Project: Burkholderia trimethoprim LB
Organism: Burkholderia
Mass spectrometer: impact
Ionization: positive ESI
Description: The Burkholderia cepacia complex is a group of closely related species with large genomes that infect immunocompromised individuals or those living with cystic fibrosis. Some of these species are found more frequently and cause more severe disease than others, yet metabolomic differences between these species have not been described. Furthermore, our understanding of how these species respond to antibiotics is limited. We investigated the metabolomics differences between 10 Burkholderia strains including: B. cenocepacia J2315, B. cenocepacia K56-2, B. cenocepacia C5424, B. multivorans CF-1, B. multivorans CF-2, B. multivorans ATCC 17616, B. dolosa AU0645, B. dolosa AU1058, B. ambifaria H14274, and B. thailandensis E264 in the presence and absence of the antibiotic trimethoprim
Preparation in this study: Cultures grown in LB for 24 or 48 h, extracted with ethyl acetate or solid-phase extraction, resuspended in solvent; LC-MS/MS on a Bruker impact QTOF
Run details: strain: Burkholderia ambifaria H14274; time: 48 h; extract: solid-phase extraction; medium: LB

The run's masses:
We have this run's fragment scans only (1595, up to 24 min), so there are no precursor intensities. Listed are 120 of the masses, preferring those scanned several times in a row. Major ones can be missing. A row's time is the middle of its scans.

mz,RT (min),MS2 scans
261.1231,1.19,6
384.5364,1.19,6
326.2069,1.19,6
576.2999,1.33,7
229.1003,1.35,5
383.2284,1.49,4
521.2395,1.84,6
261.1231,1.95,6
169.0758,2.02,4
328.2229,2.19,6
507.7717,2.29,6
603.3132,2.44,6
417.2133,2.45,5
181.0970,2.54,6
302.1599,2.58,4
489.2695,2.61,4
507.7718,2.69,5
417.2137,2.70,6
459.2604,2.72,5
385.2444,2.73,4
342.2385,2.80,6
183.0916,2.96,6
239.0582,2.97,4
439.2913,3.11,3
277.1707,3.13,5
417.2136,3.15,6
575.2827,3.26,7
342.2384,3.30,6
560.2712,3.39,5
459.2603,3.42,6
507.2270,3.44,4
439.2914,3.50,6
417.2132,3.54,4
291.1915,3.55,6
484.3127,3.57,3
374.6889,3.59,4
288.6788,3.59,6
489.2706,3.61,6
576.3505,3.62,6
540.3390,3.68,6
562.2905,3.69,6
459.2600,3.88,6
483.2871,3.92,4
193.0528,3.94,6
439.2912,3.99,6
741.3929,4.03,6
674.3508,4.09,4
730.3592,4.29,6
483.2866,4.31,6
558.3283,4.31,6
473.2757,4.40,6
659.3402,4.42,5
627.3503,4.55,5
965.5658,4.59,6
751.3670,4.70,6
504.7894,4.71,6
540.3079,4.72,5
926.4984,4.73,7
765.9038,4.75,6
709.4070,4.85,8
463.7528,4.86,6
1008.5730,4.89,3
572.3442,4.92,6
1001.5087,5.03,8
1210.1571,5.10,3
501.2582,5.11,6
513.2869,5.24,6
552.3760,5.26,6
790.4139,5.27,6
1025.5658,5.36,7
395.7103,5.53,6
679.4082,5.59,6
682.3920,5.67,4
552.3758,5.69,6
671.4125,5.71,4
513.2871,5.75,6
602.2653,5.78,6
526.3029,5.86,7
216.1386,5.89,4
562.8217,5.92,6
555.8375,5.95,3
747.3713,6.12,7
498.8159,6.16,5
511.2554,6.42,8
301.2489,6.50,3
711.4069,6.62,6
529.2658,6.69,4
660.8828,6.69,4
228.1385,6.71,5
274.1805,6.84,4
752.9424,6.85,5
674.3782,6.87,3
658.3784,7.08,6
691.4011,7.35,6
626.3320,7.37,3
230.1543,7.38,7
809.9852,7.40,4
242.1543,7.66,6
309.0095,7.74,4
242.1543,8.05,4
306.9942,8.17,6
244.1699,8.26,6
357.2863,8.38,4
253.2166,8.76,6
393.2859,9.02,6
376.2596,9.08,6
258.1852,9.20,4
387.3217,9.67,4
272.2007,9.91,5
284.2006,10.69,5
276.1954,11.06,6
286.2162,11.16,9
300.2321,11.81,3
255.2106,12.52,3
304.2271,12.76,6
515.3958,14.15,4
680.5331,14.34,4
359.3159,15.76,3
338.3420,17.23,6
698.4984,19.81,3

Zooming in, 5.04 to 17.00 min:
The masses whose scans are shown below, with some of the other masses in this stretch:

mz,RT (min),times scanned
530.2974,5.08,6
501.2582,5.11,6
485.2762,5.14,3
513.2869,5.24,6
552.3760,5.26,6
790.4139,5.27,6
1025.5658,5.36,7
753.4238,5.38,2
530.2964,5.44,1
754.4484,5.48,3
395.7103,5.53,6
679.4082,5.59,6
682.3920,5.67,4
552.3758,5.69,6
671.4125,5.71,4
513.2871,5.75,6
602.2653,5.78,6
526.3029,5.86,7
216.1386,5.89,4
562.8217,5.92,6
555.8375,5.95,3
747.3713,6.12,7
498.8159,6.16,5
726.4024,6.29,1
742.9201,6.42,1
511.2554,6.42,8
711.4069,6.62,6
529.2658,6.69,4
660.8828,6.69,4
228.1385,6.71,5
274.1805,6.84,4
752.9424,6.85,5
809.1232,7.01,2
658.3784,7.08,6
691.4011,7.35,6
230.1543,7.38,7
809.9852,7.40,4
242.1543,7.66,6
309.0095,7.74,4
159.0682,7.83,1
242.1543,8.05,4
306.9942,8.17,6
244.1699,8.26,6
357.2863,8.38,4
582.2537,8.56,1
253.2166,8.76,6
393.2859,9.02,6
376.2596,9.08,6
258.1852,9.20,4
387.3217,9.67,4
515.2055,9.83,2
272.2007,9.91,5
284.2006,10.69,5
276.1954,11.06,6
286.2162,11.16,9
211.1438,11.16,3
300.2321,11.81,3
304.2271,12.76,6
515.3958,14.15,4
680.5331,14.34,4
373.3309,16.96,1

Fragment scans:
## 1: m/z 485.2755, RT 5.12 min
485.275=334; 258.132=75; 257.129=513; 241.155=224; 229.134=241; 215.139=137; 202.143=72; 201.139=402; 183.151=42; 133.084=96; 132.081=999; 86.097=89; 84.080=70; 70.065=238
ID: The ion is C26H37N4O5+. Estimated probability 0.92. Class: Carboxylic acids and derivatives.

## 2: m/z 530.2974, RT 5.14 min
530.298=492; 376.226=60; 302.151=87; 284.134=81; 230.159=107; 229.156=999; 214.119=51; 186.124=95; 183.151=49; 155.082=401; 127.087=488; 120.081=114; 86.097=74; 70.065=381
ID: Peaks explained: 229.156 C11H21N2O3+, 127.087 C6H11N2O+. C27H40N5O6+; most likely C27H39N5O6 as [M+H]+. No structure assigned. Estimated probability 0.99.
Chance of each structure for C27H39N5O6 [M+H]+:
CCC(C)C(NC(=O)C1CCCN1C(=O)C(Cc1ccccc1)NC(=O)C1CCCN1C(=O)CN)C(=O)O 49%
CC(C)CC(NC(=O)C1CCCN1C(=O)C(Cc1ccccc1)NC(=O)C1CCCN1C(=O)CN)C(=O)O 21%
none of these 30%

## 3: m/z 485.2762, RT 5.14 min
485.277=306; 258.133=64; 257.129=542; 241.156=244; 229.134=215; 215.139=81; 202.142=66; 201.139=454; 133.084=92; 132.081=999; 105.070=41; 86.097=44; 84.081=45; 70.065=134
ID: Assigned product ions: 257.129 C15H17N2O2+, 132.081 C9H10N+. C26H37N4O5+; most likely C26H36N4O5 as [M+H]+. No structure assigned. Estimated probability 0.86.

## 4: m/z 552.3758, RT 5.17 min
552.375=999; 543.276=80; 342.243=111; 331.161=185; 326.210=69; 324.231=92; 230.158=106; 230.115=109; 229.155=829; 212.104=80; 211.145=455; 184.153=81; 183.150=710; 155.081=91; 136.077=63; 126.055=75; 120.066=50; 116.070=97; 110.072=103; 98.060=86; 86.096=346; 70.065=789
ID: C28H50N5O6+; most likely C28H49N5O6 as [M+H]+. No structure assigned. Estimated probability 0.93. Class: Carboxylic acids and derivatives.
Chance of each structure for C28H49N5O6 [M+H]+:
CC(C)CC(N)C(=O)N1CCCC1C(=O)NC(CC(C)C)C(=O)N1CCCC1C(=O)NC(CC(C)C)C(=O)O 23%
CCC(C)C(N)C(=O)N1CCCC1C(=O)NC(C(=O)N1CCCC1C(=O)NC(C(=O)O)C(C)CC)C(C)CC (in silico) 8%
none of these 69%

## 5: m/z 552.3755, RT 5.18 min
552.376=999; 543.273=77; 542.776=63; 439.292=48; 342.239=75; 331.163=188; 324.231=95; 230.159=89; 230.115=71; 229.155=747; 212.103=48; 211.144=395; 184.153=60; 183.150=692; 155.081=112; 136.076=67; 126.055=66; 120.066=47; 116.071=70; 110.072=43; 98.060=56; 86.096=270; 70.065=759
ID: C28H50N5O6+; most likely C28H49N5O6 as [M+H]+. No structure assigned. Estimated probability 0.93.
Chance of each structure for C28H49N5O6 [M+H]+:
CC(C)CC(N)C(=O)N1CCCC1C(=O)NC(CC(C)C)C(=O)N1CCCC1C(=O)NC(CC(C)C)C(=O)O 23%
CCC(C)C(N)C(=O)N1CCCC1C(=O)NC(C(=O)N1CCCC1C(=O)NC(C(=O)O)C(C)CC)C(C)CC (in silico) 8%
none of these 69%

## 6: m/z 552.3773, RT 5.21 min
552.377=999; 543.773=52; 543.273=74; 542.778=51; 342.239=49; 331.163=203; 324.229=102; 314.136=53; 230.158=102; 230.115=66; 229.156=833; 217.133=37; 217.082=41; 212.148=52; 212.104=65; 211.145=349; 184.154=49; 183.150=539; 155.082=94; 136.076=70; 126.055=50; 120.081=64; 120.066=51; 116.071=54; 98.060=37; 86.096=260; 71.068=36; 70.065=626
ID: C28H50N5O6+; most likely C28H49N5O6 as [M+H]+. No structure assigned. Estimated probability 0.93. Class: Carboxylic acids and derivatives.
Chance of each structure for C28H49N5O6 [M+H]+:
CC(C)CC(N)C(=O)N1CCCC1C(=O)NC(CC(C)C)C(=O)N1CCCC1C(=O)NC(CC(C)C)C(=O)O 23%
CCC(C)C(N)C(=O)N1CCCC1C(=O)NC(C(=O)N1CCCC1C(=O)NC(C(=O)O)C(C)CC)C(C)CC (in silico) 8%
none of these 69%

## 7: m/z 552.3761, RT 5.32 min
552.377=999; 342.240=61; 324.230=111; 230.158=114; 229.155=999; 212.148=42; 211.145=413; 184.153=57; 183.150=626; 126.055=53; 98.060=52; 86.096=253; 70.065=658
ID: C28H50N5O6+; most likely C28H49N5O6 as [M+H]+. No structure assigned. Estimated probability 0.94.
Chance of each structure for C28H49N5O6 [M+H]+:
CC(C)CC(N)C(=O)N1CCCC1C(=O)NC(CC(C)C)C(=O)N1CCCC1C(=O)NC(CC(C)C)C(=O)O 23%
CCC(C)C(N)C(=O)N1CCCC1C(=O)NC(C(=O)N1CCCC1C(=O)NC(C(=O)O)C(C)CC)C(C)CC (in silico) 8%
none of these 69%

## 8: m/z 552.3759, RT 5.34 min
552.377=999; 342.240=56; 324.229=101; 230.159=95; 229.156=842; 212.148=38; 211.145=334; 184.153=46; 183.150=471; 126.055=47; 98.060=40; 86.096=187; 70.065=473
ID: C28H50N5O6+; most likely C28H49N5O6 as [M+H]+. No structure assigned. Estimated probability 0.93.
Chance of each structure for C28H49N5O6 [M+H]+:
CC(C)CC(N)C(=O)N1CCCC1C(=O)NC(CC(C)C)C(=O)N1CCCC1C(=O)NC(CC(C)C)C(=O)O 23%
CCC(C)C(N)C(=O)N1CCCC1C(=O)NC(C(=O)N1CCCC1C(=O)NC(C(=O)O)C(C)CC)C(C)CC (in silico) 8%
none of these 69%

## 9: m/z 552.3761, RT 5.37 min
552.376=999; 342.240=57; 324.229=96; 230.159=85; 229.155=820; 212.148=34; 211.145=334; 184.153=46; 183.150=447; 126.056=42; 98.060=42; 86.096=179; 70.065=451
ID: C28H50N5O6+; most likely C28H49N5O6 as [M+H]+. No structure assigned. Estimated probability 0.94.
Chance of each structure for C28H49N5O6 [M+H]+:
CC(C)CC(N)C(=O)N1CCCC1C(=O)NC(CC(C)C)C(=O)N1CCCC1C(=O)NC(CC(C)C)C(=O)O 23%
CCC(C)C(N)C(=O)N1CCCC1C(=O)NC(C(=O)N1CCCC1C(=O)NC(C(=O)O)C(C)CC)C(C)CC (in silico) 8%
none of these 69%

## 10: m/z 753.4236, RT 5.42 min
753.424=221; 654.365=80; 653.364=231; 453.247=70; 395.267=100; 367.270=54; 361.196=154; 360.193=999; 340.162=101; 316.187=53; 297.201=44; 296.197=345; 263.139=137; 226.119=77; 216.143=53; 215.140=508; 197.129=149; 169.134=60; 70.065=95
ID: Fragments with one fitting formula: 169.134 C9H17N2O+, 70.065 C4H8N+.

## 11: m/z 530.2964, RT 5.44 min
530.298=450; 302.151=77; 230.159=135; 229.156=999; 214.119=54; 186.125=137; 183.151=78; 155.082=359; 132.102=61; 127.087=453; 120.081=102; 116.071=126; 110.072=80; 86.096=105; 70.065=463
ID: Assigned ions: 229.156 C11H21N2O3+, 127.087 C6H11N2O+, 70.065 C4H8N+. C27H40N5O6+; most likely C27H39N5O6 as [M+H]+. No structure assigned. Estimated probability 0.97.
Chance of each structure for C27H39N5O6 [M+H]+:
CCC(C)C(NC(=O)C1CCCN1C(=O)C(Cc1ccccc1)NC(=O)C1CCCN1C(=O)CN)C(=O)O 49%
CC(C)CC(NC(=O)C1CCCN1C(=O)C(Cc1ccccc1)NC(=O)C1CCCN1C(=O)CN)C(=O)O 21%
none of these 30%

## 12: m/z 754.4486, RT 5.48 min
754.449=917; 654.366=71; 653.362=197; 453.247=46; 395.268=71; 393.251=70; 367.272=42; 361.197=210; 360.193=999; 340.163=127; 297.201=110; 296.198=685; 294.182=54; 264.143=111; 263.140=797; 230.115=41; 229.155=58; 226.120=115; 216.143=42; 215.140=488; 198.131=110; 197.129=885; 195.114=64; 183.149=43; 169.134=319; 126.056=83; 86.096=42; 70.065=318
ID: C39H60N7O8+; most likely C39H59N7O8 as [M+H]+. No structure assigned. Estimated probability 0.91. Class: Polypeptides.
Chance of each structure for C39H59N7O8 [M+H]+:
CC(C)C(N)C(=O)N1CCCC1C(=O)NC(C(=O)NC(C(=O)N1CCCC1C(=O)N1CCCC1C(=O)NC(Cc1ccccc1)C(=O)O)C(C)C)C(C)C (in silico) 12%
none of these 88%

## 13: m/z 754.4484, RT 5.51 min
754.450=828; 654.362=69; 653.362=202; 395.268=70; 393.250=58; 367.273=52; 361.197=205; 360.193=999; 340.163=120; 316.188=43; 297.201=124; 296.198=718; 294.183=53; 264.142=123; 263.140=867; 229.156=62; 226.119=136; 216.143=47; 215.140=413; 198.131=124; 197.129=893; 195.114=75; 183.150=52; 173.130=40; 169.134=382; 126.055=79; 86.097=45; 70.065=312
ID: Fragment formulas: 263.140 C14H19N2O3+, 215.140 C10H19N2O3+, 197.129 C10H17N2O2+, 169.134 C9H17N2O+. C39H60N7O8+; most likely C39H59N7O8 as [M+H]+. No structure assigned. Estimated probability 0.91. Class: Polypeptides.
Chance of each structure for C39H59N7O8 [M+H]+:
CC(C)C(N)C(=O)N1CCCC1C(=O)NC(C(=O)NC(C(=O)N1CCCC1C(=O)N1CCCC1C(=O)NC(Cc1ccccc1)C(=O)O)C(C)C)C(C)C (in silico) 12%
none of these 88%

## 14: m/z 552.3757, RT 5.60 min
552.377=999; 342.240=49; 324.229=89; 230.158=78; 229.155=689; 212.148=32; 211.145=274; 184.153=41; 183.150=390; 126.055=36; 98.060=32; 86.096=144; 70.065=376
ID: C28H50N5O6+; most likely C28H49N5O6 as [M+H]+. No structure assigned. Estimated probability 0.93.
Chance of each structure for C28H49N5O6 [M+H]+:
CC(C)CC(N)C(=O)N1CCCC1C(=O)NC(CC(C)C)C(=O)N1CCCC1C(=O)NC(CC(C)C)C(=O)O 23%
CCC(C)C(N)C(=O)N1CCCC1C(=O)NC(C(=O)N1CCCC1C(=O)NC(C(=O)O)C(C)CC)C(C)CC (in silico) 8%
none of these 69%

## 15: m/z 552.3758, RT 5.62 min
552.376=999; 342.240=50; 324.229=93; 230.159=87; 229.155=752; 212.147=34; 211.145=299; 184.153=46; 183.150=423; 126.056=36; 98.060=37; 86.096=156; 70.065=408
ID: C28H50N5O6+; most likely C28H49N5O6 as [M+H]+. No structure assigned. Estimated probability 0.97.
Chance of each structure for C28H49N5O6 [M+H]+:
CC(C)CC(N)C(=O)N1CCCC1C(=O)NC(CC(C)C)C(=O)N1CCCC1C(=O)NC(CC(C)C)C(=O)O 31%
CCC(C)C(N)C(=O)N1CCCC1C(=O)NC(C(=O)N1CCCC1C(=O)NC(C(=O)O)C(C)CC)C(C)CC (in silico) 10%
none of these 59%

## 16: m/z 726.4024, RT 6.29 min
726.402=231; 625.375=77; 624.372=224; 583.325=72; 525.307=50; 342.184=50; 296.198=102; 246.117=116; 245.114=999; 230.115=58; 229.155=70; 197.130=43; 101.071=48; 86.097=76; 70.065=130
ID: Fragments with one fitting formula: 86.097 C5H12N+, 70.065 C4H8N+.

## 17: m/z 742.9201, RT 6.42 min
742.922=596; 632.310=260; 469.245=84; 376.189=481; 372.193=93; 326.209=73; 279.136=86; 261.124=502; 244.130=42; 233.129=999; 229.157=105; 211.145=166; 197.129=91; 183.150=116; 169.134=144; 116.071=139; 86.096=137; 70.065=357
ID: Fragments with one fitting formula: 169.134 C9H17N2O+, 116.071 C5H10NO2+, 86.096 C5H12N+, 70.065 C4H8N+. Often a marker: 70.065 (proline immonium); isomers are possible.

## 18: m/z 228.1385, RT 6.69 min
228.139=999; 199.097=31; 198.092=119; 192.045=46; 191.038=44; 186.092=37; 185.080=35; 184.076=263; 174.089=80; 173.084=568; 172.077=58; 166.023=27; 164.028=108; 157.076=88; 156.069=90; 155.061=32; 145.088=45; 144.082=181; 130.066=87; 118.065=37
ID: Candidate ion formulas, none certain: C15H18NO+ 0.90. Top candidate: [M+H]+ of C15H17NO. Assuming C15H18NO+: fragments: 198.092 C13H12NO+, 186.092 C12H12NO+, 184.076 C12H10NO+, 144.082 C10H10N+, 130.066 C9H8N+, 118.065 C8H8N+.

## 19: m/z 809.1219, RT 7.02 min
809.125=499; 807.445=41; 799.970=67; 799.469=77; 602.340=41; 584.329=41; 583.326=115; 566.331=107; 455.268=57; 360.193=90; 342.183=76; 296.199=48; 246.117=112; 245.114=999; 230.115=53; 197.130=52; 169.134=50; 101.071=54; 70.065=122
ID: Fragments with one fitting formula: 101.071 C4H9N2O+, 70.065 C4H8N+.

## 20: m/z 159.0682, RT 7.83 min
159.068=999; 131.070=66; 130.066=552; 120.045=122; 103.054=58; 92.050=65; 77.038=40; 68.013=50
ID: Fragments with one fitting formula: 130.066 C9H8N+, 103.054 C8H7+, 92.050 C6H6N+. Often a marker: 130.066 (indole methylene); isomers are possible.

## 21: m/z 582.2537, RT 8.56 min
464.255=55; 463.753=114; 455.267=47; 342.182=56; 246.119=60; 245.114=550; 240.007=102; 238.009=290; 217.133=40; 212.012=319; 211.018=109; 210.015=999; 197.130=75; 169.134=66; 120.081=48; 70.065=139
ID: Fragments with one fitting formula: 169.134 C9H17N2O+, 70.065 C4H8N+.

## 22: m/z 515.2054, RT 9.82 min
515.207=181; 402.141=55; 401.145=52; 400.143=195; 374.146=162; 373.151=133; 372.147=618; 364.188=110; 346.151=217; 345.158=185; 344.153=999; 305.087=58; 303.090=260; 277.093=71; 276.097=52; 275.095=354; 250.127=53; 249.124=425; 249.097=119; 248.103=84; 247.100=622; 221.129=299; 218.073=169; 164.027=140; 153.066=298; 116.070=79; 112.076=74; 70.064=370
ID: Fragments with one fitting formula: 116.070 C5H10NO2+, 112.076 C6H10NO+, 70.064 C4H8N+. Often a marker: 70.064 (proline immonium); isomers are possible. Candidate ion formulas, none certain: C23H35N2O9S+ 0.15.

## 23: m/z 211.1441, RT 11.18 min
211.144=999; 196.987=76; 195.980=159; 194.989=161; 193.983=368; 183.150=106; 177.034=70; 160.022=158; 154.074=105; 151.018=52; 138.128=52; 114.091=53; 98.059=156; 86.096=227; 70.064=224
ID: Assigned product ions: 114.091 C6H12NO+, 98.059 C5H8NO+, 86.096 C5H12N+, 70.064 C4H8N+. The ion is C11H19N2O2+.

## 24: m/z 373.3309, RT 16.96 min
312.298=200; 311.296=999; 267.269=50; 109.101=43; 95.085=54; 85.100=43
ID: Assigned ions: 311.296 C20H39O2+, 267.269 C18H35O+, 109.101 C8H13+, 95.085 C7H11+, 85.100 C6H13+. Likely 2-(2-hydroxyethoxy)ethyl octadecanoate, CCCCCCCCCCCCCCCCCC(=O)OCCOCCO or a close isomer (C22H44O4, [M+H]+). Estimated probability 0.77.

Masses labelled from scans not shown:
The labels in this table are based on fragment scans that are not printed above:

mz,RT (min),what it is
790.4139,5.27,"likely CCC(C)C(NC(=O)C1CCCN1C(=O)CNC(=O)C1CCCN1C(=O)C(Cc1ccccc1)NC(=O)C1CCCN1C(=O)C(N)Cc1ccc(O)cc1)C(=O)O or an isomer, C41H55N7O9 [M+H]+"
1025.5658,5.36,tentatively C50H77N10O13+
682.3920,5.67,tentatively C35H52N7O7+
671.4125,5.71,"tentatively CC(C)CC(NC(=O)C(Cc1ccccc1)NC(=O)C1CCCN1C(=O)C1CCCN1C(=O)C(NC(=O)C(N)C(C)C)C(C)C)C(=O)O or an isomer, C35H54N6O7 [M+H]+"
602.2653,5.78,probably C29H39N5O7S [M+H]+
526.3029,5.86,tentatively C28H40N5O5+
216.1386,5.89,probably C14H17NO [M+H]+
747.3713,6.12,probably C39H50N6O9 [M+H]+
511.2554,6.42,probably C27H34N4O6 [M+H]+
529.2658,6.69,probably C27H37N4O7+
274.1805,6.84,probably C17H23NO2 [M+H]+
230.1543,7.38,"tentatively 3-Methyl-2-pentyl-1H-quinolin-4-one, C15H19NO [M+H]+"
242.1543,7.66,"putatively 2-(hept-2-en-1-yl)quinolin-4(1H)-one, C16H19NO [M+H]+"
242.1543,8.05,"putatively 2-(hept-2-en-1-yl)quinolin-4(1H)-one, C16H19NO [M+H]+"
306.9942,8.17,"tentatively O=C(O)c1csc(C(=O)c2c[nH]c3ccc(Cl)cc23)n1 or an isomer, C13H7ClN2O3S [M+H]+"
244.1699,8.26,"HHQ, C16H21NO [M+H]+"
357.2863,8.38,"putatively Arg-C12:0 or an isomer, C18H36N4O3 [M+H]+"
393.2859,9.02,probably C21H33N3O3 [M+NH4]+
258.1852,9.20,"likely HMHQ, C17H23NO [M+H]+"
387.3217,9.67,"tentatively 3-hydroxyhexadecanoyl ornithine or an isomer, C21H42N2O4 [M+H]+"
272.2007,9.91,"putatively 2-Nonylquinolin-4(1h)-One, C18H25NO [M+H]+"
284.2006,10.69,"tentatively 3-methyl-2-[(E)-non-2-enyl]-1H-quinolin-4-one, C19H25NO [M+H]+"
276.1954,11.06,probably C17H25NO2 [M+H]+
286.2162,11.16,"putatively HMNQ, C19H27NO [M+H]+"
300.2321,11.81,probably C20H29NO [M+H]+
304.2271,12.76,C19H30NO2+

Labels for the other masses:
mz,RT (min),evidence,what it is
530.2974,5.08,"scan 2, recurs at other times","probably C27H39N5O6 [M+H]+ (perhaps background, or a peak's tail)"
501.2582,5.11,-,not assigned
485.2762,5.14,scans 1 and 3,probably C26H36N4O5 [M+H]+
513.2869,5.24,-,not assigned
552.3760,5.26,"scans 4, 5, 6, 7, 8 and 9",probably C28H49N5O6 [M+H]+
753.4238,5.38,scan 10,not assigned
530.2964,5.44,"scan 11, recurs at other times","probably C27H39N5O6 [M+H]+ (perhaps background, or a peak's tail)"
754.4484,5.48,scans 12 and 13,probably C39H59N7O8 [M+H]+
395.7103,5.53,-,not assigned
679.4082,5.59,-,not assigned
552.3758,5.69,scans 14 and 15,probably C28H49N5O6 [M+H]+
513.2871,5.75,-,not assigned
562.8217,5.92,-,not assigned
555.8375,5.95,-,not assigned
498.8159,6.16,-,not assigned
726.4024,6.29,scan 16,not assigned
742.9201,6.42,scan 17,not assigned
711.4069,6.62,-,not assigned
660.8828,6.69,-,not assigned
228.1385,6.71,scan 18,not assigned
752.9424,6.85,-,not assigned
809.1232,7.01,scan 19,not assigned
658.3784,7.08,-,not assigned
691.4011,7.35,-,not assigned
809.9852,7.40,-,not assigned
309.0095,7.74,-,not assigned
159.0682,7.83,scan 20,not assigned
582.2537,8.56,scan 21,not assigned
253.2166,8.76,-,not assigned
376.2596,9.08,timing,probably [M+H]+ of the molecule that gives 393.2859 (C21H33N3O3)
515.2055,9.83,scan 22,not assigned
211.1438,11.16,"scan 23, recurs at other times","probably C11H19N2O2+ (perhaps background, or a peak's tail)"
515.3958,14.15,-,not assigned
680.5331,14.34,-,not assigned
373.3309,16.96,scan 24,"likely 2-(2-hydroxyethoxy)ethyl octadecanoate or an isomer, C22H44O4 [M+H]+, usually a lab contaminant"

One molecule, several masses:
- At 9.02 min, 2 masses probably come from one molecule, C21H33N3O3: 393.2859 [M+NH4]+ and 376.2596 [M+H]+.